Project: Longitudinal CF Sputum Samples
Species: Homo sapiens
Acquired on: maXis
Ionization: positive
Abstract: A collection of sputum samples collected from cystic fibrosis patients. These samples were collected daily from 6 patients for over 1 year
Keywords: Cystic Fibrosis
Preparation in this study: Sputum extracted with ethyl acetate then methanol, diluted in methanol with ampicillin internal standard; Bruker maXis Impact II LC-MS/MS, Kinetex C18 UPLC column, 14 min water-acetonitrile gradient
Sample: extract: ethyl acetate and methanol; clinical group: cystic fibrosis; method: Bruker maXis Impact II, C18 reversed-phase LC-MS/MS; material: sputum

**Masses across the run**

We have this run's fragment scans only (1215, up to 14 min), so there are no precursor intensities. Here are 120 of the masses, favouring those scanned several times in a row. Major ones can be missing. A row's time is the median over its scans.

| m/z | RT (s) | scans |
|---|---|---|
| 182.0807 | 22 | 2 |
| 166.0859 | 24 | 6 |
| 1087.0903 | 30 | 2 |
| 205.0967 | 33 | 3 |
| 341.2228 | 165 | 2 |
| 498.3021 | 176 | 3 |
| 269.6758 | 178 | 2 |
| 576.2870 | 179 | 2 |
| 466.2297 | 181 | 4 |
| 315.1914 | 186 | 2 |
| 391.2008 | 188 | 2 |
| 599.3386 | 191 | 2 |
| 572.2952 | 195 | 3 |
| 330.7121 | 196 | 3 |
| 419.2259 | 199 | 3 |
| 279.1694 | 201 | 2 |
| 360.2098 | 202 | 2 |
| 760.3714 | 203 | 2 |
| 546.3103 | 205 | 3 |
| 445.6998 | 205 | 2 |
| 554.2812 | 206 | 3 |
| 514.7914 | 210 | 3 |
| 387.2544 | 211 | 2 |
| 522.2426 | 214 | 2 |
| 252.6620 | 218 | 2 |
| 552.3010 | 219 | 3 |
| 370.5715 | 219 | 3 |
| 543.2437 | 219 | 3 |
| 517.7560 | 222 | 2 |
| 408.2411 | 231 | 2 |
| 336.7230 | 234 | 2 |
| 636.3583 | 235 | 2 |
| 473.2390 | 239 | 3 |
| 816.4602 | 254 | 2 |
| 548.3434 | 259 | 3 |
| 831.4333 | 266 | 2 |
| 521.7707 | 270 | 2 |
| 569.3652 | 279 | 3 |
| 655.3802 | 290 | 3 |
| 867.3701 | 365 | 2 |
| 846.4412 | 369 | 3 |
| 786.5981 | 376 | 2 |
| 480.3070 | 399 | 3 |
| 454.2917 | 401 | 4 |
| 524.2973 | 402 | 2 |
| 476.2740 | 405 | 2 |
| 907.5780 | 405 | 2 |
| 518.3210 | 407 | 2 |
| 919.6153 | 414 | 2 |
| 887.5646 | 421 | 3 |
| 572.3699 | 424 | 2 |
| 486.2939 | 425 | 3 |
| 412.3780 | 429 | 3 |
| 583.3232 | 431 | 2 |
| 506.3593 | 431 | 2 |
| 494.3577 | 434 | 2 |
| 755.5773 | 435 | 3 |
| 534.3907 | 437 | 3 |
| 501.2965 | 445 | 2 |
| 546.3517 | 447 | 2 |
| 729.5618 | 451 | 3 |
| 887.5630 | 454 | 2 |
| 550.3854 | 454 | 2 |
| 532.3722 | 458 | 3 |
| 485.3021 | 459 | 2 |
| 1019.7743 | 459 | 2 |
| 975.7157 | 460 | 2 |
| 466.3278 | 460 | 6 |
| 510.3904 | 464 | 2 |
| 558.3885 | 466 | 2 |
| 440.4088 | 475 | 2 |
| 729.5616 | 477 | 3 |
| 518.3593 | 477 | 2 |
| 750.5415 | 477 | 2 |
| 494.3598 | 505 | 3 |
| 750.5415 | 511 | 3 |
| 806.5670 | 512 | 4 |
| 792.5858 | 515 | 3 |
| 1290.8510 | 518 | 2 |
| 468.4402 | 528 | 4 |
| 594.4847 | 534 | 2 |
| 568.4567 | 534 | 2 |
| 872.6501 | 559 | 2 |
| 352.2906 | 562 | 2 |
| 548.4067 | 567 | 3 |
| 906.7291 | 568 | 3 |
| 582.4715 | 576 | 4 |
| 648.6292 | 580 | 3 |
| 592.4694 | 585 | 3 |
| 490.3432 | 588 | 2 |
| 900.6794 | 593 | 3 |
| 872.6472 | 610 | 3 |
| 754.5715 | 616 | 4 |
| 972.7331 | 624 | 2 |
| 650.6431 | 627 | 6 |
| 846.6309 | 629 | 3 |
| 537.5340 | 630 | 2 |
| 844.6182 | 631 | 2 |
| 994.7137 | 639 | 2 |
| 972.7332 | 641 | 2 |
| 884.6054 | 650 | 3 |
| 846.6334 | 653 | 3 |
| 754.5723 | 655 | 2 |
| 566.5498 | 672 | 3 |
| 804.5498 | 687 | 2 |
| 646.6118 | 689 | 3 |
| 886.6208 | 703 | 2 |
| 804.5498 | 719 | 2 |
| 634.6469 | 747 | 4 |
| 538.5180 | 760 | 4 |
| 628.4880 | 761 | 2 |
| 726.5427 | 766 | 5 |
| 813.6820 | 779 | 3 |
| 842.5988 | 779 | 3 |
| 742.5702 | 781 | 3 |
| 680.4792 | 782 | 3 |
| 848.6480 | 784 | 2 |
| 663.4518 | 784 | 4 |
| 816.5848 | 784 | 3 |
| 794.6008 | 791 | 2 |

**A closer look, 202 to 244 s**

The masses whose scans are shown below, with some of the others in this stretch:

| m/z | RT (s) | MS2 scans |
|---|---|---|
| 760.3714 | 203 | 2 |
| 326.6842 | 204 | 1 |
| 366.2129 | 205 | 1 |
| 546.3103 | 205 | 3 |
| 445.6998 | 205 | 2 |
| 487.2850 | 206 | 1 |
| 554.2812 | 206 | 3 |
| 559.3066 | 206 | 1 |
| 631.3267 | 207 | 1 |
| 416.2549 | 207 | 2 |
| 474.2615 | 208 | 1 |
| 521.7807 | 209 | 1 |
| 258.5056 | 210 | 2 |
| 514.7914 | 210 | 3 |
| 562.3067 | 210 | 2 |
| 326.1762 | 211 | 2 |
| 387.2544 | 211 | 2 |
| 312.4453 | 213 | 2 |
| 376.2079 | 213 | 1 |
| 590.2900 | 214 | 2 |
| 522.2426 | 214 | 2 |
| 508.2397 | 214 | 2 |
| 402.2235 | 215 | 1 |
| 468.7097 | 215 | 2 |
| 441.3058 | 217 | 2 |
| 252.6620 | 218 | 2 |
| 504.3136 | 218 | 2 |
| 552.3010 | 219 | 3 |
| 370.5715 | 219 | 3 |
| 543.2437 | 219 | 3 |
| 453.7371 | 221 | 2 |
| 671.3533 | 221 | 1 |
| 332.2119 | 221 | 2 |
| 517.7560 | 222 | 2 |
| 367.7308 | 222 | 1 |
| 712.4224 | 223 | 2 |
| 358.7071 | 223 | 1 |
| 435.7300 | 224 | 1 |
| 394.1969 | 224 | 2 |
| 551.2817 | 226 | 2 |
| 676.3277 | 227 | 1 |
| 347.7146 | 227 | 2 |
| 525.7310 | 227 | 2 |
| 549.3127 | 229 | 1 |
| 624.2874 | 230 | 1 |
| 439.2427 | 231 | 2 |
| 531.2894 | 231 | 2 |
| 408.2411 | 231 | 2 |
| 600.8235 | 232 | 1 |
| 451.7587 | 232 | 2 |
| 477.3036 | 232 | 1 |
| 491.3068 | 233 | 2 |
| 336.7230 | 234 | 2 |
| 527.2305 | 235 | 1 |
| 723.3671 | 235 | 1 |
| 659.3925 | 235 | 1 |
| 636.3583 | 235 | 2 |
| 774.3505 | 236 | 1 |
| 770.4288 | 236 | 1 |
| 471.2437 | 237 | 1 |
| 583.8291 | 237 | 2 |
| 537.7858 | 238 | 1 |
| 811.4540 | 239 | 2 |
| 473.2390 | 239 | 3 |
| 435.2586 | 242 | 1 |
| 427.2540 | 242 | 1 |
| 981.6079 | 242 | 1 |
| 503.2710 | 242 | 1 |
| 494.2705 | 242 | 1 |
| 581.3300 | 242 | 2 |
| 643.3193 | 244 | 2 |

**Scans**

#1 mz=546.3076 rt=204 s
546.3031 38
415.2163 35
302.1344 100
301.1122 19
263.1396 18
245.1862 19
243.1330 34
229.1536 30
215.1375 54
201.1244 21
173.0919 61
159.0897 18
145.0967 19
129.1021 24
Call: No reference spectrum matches. Formula: undetermined. Low-mass fragments fit 173.0919 C7H13N2O3+, 145.0967 C6H13N2O2+, 129.1021 C6H13N2O+.

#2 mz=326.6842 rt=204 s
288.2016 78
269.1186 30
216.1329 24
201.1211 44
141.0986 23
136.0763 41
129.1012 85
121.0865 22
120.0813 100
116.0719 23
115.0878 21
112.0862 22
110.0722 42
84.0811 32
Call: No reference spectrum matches. Formula: undetermined. Low-mass fragments fit 112.0862 C5H10N3+, 84.0811 C5H10N+. Possible markers: 84.0811 (lysine or pipecolate immonium).

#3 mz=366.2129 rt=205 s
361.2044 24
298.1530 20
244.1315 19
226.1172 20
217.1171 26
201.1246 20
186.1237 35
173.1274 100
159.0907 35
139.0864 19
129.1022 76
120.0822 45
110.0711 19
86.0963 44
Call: Tentative composition C17H28N5O4+. This spectrum alone may not be enough to confirm it. Estimated probability 0.62.
Peak assignments:
  244.1315: C13H16N4O+•
  226.1172: C10H16N3O3+
  217.1171: C9H17N2O4+
  201.1246: C12H15N3+•
  186.1237: C8H16N3O2+
  173.1274: C8H17N2O2+
  159.0907: C10H11N2+
  139.0864: C7H11N2O+
  129.1022: C6H13N2O+
  110.0711: C5H8N3+
  86.0963: C5H12N+

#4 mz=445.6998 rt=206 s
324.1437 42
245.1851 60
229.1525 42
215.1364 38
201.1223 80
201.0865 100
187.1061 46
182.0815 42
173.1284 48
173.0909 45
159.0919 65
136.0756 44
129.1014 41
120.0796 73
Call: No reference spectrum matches. Formula: undetermined. Low-mass fragments fit 173.1284 C8H17N2O2+, 159.0919 C10H11N2+, 136.0756 C8H10NO+. Possible markers: 159.0919 (tryptophan immonium), 136.0756 (tyrosine immonium).

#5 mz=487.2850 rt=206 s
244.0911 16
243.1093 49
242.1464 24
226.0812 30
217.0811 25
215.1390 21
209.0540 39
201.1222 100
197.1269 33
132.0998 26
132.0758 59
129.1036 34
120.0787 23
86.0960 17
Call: Tentative composition C21H39N6O7+. Estimated probability 0.69.
Peak assignments:
  244.0911: C7H12N6O4+•
  243.1093: C11H17NO5+•
  226.0812: C9H12N3O4+
  217.0811: C8H13N2O5+
  215.1390: C10H19N2O3+
  209.0540: C7H7N5O3+•
  201.1222: C9H17N2O3+
  197.1269: C8H15N5O+•
  132.0758: C4H10N3O2+
  86.0960: C5H12N+

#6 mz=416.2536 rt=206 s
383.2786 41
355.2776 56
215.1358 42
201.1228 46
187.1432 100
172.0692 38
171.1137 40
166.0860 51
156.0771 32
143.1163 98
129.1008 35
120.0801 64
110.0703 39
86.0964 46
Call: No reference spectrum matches. Formula: undetermined. Low-mass fragments fit 120.0801 C8H10N+, 86.0964 C5H12N+. Possible markers: 120.0801 (phenylalanine immonium), 86.0964 (leucine or isoleucine immonium).

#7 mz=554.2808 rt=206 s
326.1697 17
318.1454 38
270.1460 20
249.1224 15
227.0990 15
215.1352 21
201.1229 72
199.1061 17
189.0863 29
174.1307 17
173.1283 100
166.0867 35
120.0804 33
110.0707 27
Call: Ion C25H40N5O9+, likely [M+H]+ of C25H39N5O9; structure open. Estimated probability 0.78.
Peak assignments:
  326.1697: C15H24N3O5+
  318.1454: C18H22O5+•
  249.1224: C13H17N2O3+
  201.1229: C9H17N2O3+
  199.1061: C7H13N5O2+•
  189.0863: C7H13N2O4+
  173.1283: C8H17N2O2+
  166.0867: C9H12NO2+
  120.0804: C8H10N+
  110.0707: C5H8N3+

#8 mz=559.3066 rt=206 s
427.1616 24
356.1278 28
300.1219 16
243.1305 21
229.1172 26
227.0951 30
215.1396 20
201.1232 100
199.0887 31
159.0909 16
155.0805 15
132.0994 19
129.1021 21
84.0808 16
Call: Tentative composition C24H43N6O9+. A better scan would help confirm this. Estimated probability 0.72.
Peak assignments:
  300.1219: C17H18NO4+
  229.1172: C10H17N2O4+
  201.1232: C9H17N2O3+
  159.0909: C10H11N2+
  155.0805: C7H11N2O2+
  129.1021: C6H13N2O+
  84.0808: C5H10N+

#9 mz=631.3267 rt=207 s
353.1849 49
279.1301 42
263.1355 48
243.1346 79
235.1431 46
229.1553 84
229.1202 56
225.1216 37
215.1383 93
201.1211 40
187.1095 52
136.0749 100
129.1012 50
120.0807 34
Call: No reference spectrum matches. Formula: undetermined. Low-mass fragments fit 120.0807 C8H10N+. Possible markers: 120.0807 (phenylalanine immonium).

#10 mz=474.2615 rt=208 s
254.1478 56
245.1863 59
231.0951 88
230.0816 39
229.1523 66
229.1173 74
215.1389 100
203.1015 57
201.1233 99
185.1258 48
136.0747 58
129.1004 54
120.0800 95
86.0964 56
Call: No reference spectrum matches. Formula: undetermined. Low-mass fragments fit 120.0800 C8H10N+, 86.0964 C5H12N+. Possible markers: 120.0800 (phenylalanine immonium), 86.0964 (leucine or isoleucine immonium).

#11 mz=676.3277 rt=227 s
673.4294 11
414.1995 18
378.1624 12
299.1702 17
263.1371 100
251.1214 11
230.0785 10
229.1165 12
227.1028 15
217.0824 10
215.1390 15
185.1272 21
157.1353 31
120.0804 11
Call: Ion C31H46N7O10+, likely [M+H]+ of C31H45N7O10; structure open. Estimated probability 0.91. Class: Peptidomimetics.
Peak assignments:
  263.1371: C12H17N5O2+•
  230.0785: C9H8N7O+
  229.1165: C8H15N5O3+•
  215.1390: C10H19N2O3+
  185.1272: C9H17N2O2+
  120.0804: C8H10N+

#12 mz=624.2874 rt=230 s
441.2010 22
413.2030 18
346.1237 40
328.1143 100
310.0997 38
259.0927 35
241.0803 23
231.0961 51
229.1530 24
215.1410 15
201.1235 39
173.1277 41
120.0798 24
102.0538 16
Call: Ion C28H42N5O11+, likely [M+H]+ of C28H41N5O11; structure open. Estimated probability 0.93.
Peak assignments:
  441.2010: C24H29N2O6+
  413.2030: C18H29N4O7+
  346.1237: C13H20N3O8+
  259.0927: C10H15N2O6+
  241.0803: C8H11N5O4+•
  231.0961: C9H15N2O5+
  215.1410: C13H17N3+•
  201.1235: C9H17N2O3+
  173.1277: C8H17N2O2+
  120.0798: C8H10N+
Ranked candidates for C28H41N5O11 [M+H]+:
  CCC(C)C(NC(=O)C(CO)NC(=O)C(CCC(=O)O)NC(=O)C(N)CCC(=O)O)C(=O)NC(Cc1ccccc1)C(=O)O (in silico), p=0.07
  CC(C)CC(NC(=O)C(CO)NC(=O)C(CCC(=O)O)NC(=O)C(N)CCC(=O)O)C(=O)NC(Cc1ccccc1)C(=O)O (in silico), p=0.03
  other, p=0.90

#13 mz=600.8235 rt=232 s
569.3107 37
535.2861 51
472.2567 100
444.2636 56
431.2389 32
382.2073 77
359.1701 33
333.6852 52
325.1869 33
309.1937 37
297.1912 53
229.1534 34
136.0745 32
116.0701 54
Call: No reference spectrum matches. Formula: undetermined. Low-mass fragments fit 116.0701 C5H10NO2+.

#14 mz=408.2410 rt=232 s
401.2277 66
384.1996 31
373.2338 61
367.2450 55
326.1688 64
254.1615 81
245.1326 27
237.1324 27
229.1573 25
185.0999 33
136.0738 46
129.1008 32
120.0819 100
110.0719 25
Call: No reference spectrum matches. Formula: undetermined.

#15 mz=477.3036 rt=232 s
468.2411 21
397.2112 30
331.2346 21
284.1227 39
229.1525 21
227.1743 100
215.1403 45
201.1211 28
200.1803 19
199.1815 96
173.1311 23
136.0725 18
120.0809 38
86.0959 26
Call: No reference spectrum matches. Formula: undetermined. Low-mass fragments fit 120.0809 C8H10N+, 86.0959 C5H12N+. Possible markers: 120.0809 (phenylalanine immonium), 86.0959 (leucine or isoleucine immonium).

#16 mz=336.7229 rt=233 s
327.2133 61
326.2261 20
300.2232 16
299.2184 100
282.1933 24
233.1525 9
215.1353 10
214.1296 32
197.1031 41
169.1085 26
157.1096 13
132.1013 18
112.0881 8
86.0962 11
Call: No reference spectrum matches. Formula: undetermined. Low-mass fragments fit 132.1013 C6H14NO2+, 86.0962 C5H12N+.

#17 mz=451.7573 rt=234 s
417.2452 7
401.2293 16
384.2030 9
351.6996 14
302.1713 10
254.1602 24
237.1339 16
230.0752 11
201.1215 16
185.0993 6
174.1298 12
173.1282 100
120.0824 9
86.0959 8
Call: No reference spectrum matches. Formula: undetermined. Low-mass fragments fit 173.1282 C8H17N2O2+, 86.0959 C5H12N+.

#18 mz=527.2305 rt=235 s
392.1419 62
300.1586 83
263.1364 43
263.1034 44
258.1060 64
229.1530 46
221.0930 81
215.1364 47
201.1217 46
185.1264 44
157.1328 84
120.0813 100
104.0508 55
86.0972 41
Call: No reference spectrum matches. Formula: undetermined. Low-mass fragments fit 157.1328 C8H17N2O+.

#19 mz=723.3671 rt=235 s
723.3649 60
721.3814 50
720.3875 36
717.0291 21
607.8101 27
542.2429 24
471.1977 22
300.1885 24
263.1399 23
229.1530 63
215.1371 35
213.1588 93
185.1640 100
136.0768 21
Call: C39H45F2N10O2+ fits the precursor's mass; [M+H]+ of C39H44F2N10O2. Structure not assigned.
Peak assignments:
  723.3649: precursor
  263.1399: C12H16FN6+
  213.1588: C11H21N2O2+
  185.1640: C10H21N2O+
  136.0768: C5H11FNO2+

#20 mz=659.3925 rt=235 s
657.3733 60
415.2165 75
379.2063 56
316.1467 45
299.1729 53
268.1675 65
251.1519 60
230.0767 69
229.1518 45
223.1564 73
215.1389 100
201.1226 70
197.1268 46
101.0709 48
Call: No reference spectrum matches. Formula: undetermined. Low-mass fragments fit 101.0709 C4H9N2O+.

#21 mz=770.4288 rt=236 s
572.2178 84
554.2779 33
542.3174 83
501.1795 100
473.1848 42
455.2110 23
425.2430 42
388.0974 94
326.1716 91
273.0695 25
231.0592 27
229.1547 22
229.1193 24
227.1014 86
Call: Ion C35H60N7O12+, likely [M+H]+ of C35H59N7O12; structure open. Estimated probability 0.85.
Peak assignments:
  572.2178: C23H34N5O12+
  554.2779: C20H40N7O11+
  501.1795: C18H27N7O10+•
  425.2430: C25H33N2O4+
  326.1716: C16H20N7O+
  231.0592: C6H9N5O5+•
  229.1547: C11H21N2O3+
  229.1193: C11H13N6+
  227.1014: C10H15N2O4+

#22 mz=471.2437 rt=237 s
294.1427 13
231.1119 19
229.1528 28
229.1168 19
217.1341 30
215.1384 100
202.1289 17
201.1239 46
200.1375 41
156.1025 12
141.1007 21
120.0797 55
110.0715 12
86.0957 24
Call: Tentative composition C21H35N4O8+. This spectrum alone may not be enough to confirm it. Estimated probability 0.69.
Peak assignments:
  231.1119: C13H15N2O2+
  229.1168: C10H17N2O4+
  215.1384: C10H19N2O3+
  201.1239: C9H17N2O3+
  156.1025: C8H14NO2+
  120.0797: C8H10N+
  110.0715: C5H8N3+
  86.0957: C5H12N+

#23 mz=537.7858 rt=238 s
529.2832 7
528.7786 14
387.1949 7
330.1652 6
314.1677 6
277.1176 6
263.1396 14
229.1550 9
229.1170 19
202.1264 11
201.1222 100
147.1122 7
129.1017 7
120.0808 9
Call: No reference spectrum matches. Formula: undetermined. Low-mass fragments fit 147.1122 C6H15N2O2+, 129.1017 C6H13N2O+, 120.0808 C8H10N+.

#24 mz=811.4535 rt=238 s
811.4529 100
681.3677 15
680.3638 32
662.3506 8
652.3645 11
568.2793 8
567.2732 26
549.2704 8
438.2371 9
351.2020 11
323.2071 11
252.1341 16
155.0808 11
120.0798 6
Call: Tentative composition C37H63N8O12+. Estimated probability 0.59.
Peak assignments:
  811.4529: precursor
  652.3645: C30H50N7O9+
  438.2371: C25H32N3O4+
  323.2071: C16H27N4O3+
  252.1341: C12H18N3O3+
  155.0808: C7H11N2O2+
  120.0798: C8H10N+

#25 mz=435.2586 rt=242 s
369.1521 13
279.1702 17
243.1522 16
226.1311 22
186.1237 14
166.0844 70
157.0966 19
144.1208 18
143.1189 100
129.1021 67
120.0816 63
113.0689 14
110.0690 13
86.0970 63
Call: Ion C22H35N4O5+, likely [M+H]+ of C22H34N4O5; structure open. Estimated probability 0.94. Class: Polypeptides.
Peak assignments:
  279.1702: C15H23N2O3+
  226.1311: C11H18N2O3+•
  186.1237: C8H16N3O2+
  166.0844: C7H10N4O+•
  157.0966: C7H13N2O2+
  129.1021: C6H13N2O+
  86.0970: C5H12N+

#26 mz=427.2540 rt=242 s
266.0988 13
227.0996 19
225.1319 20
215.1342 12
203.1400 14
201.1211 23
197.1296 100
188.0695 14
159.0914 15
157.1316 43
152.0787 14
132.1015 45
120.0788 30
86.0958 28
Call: Tentative composition C20H35N4O6+.

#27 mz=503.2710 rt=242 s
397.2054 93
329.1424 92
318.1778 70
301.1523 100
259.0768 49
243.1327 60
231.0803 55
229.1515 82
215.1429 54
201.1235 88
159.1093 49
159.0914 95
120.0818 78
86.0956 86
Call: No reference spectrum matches. Formula: undetermined. Low-mass fragments fit 159.0914 C10H11N2+. Possible markers: 159.0914 (tryptophan immonium).

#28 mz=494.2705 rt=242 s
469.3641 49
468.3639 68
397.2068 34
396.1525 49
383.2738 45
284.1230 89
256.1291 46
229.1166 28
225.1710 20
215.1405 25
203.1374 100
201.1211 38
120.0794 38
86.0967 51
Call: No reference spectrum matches. Formula: undetermined. Low-mass fragments fit 86.0967 C5H12N+. Possible markers: 86.0967 (leucine or isoleucine immonium).

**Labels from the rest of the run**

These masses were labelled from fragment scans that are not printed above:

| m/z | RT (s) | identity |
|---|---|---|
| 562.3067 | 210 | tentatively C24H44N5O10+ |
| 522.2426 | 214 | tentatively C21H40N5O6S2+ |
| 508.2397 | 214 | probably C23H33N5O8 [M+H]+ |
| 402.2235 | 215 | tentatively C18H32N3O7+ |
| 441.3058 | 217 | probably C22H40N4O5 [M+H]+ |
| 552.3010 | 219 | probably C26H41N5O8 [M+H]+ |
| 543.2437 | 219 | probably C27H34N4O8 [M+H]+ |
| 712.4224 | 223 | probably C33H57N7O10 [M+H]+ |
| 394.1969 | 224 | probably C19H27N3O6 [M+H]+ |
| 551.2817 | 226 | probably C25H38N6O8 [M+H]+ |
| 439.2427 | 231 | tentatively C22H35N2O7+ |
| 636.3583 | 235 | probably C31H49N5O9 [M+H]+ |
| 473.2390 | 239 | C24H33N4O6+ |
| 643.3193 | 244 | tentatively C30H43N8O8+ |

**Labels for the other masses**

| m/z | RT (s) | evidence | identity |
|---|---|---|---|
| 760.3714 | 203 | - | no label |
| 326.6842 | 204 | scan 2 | no label |
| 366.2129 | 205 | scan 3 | tentatively C17H28N5O4+ |
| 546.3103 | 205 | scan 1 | no label |
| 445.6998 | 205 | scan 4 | no label |
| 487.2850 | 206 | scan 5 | tentatively C21H39N6O7+ |
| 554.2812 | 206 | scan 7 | probably C25H39N5O9 [M+H]+ |
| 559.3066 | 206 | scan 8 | tentatively C24H43N6O9+ |
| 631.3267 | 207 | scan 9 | no label |
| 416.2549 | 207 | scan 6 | no label |
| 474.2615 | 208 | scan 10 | no label |
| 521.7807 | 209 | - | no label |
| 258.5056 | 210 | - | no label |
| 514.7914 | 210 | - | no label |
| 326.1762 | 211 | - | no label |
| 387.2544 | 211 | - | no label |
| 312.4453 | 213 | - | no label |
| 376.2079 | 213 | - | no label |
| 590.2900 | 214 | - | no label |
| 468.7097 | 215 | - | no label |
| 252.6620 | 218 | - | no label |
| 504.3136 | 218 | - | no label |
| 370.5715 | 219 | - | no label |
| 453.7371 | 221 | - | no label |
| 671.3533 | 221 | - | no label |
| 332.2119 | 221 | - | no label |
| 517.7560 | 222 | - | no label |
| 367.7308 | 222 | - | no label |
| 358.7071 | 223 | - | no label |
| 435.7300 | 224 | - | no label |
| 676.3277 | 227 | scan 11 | probably C31H45N7O10 [M+H]+ |
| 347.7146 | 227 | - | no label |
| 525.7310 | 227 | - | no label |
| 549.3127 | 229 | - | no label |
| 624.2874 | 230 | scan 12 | probably C28H41N5O11 [M+H]+ |
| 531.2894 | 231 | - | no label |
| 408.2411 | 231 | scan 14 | no label |
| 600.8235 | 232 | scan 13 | no label |
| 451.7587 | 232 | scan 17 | no label |
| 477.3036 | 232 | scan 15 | no label |
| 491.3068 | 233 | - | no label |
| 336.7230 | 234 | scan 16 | no label |
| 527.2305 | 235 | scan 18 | no label |
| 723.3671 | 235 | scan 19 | probably C39H44F2N10O2 [M+H]+ |
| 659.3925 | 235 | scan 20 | no label |
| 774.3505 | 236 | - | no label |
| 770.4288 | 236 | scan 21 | probably C35H59N7O12 [M+H]+ |
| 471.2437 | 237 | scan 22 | tentatively C21H35N4O8+ |
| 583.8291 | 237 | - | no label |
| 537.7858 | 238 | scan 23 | no label |
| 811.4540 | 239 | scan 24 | tentatively C37H63N8O12+ |
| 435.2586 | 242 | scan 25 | probably C22H34N4O5 [M+H]+ |
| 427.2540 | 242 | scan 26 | tentatively C20H35N4O6+ |
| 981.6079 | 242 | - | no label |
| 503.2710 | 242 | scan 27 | no label |
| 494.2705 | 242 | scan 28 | no label |
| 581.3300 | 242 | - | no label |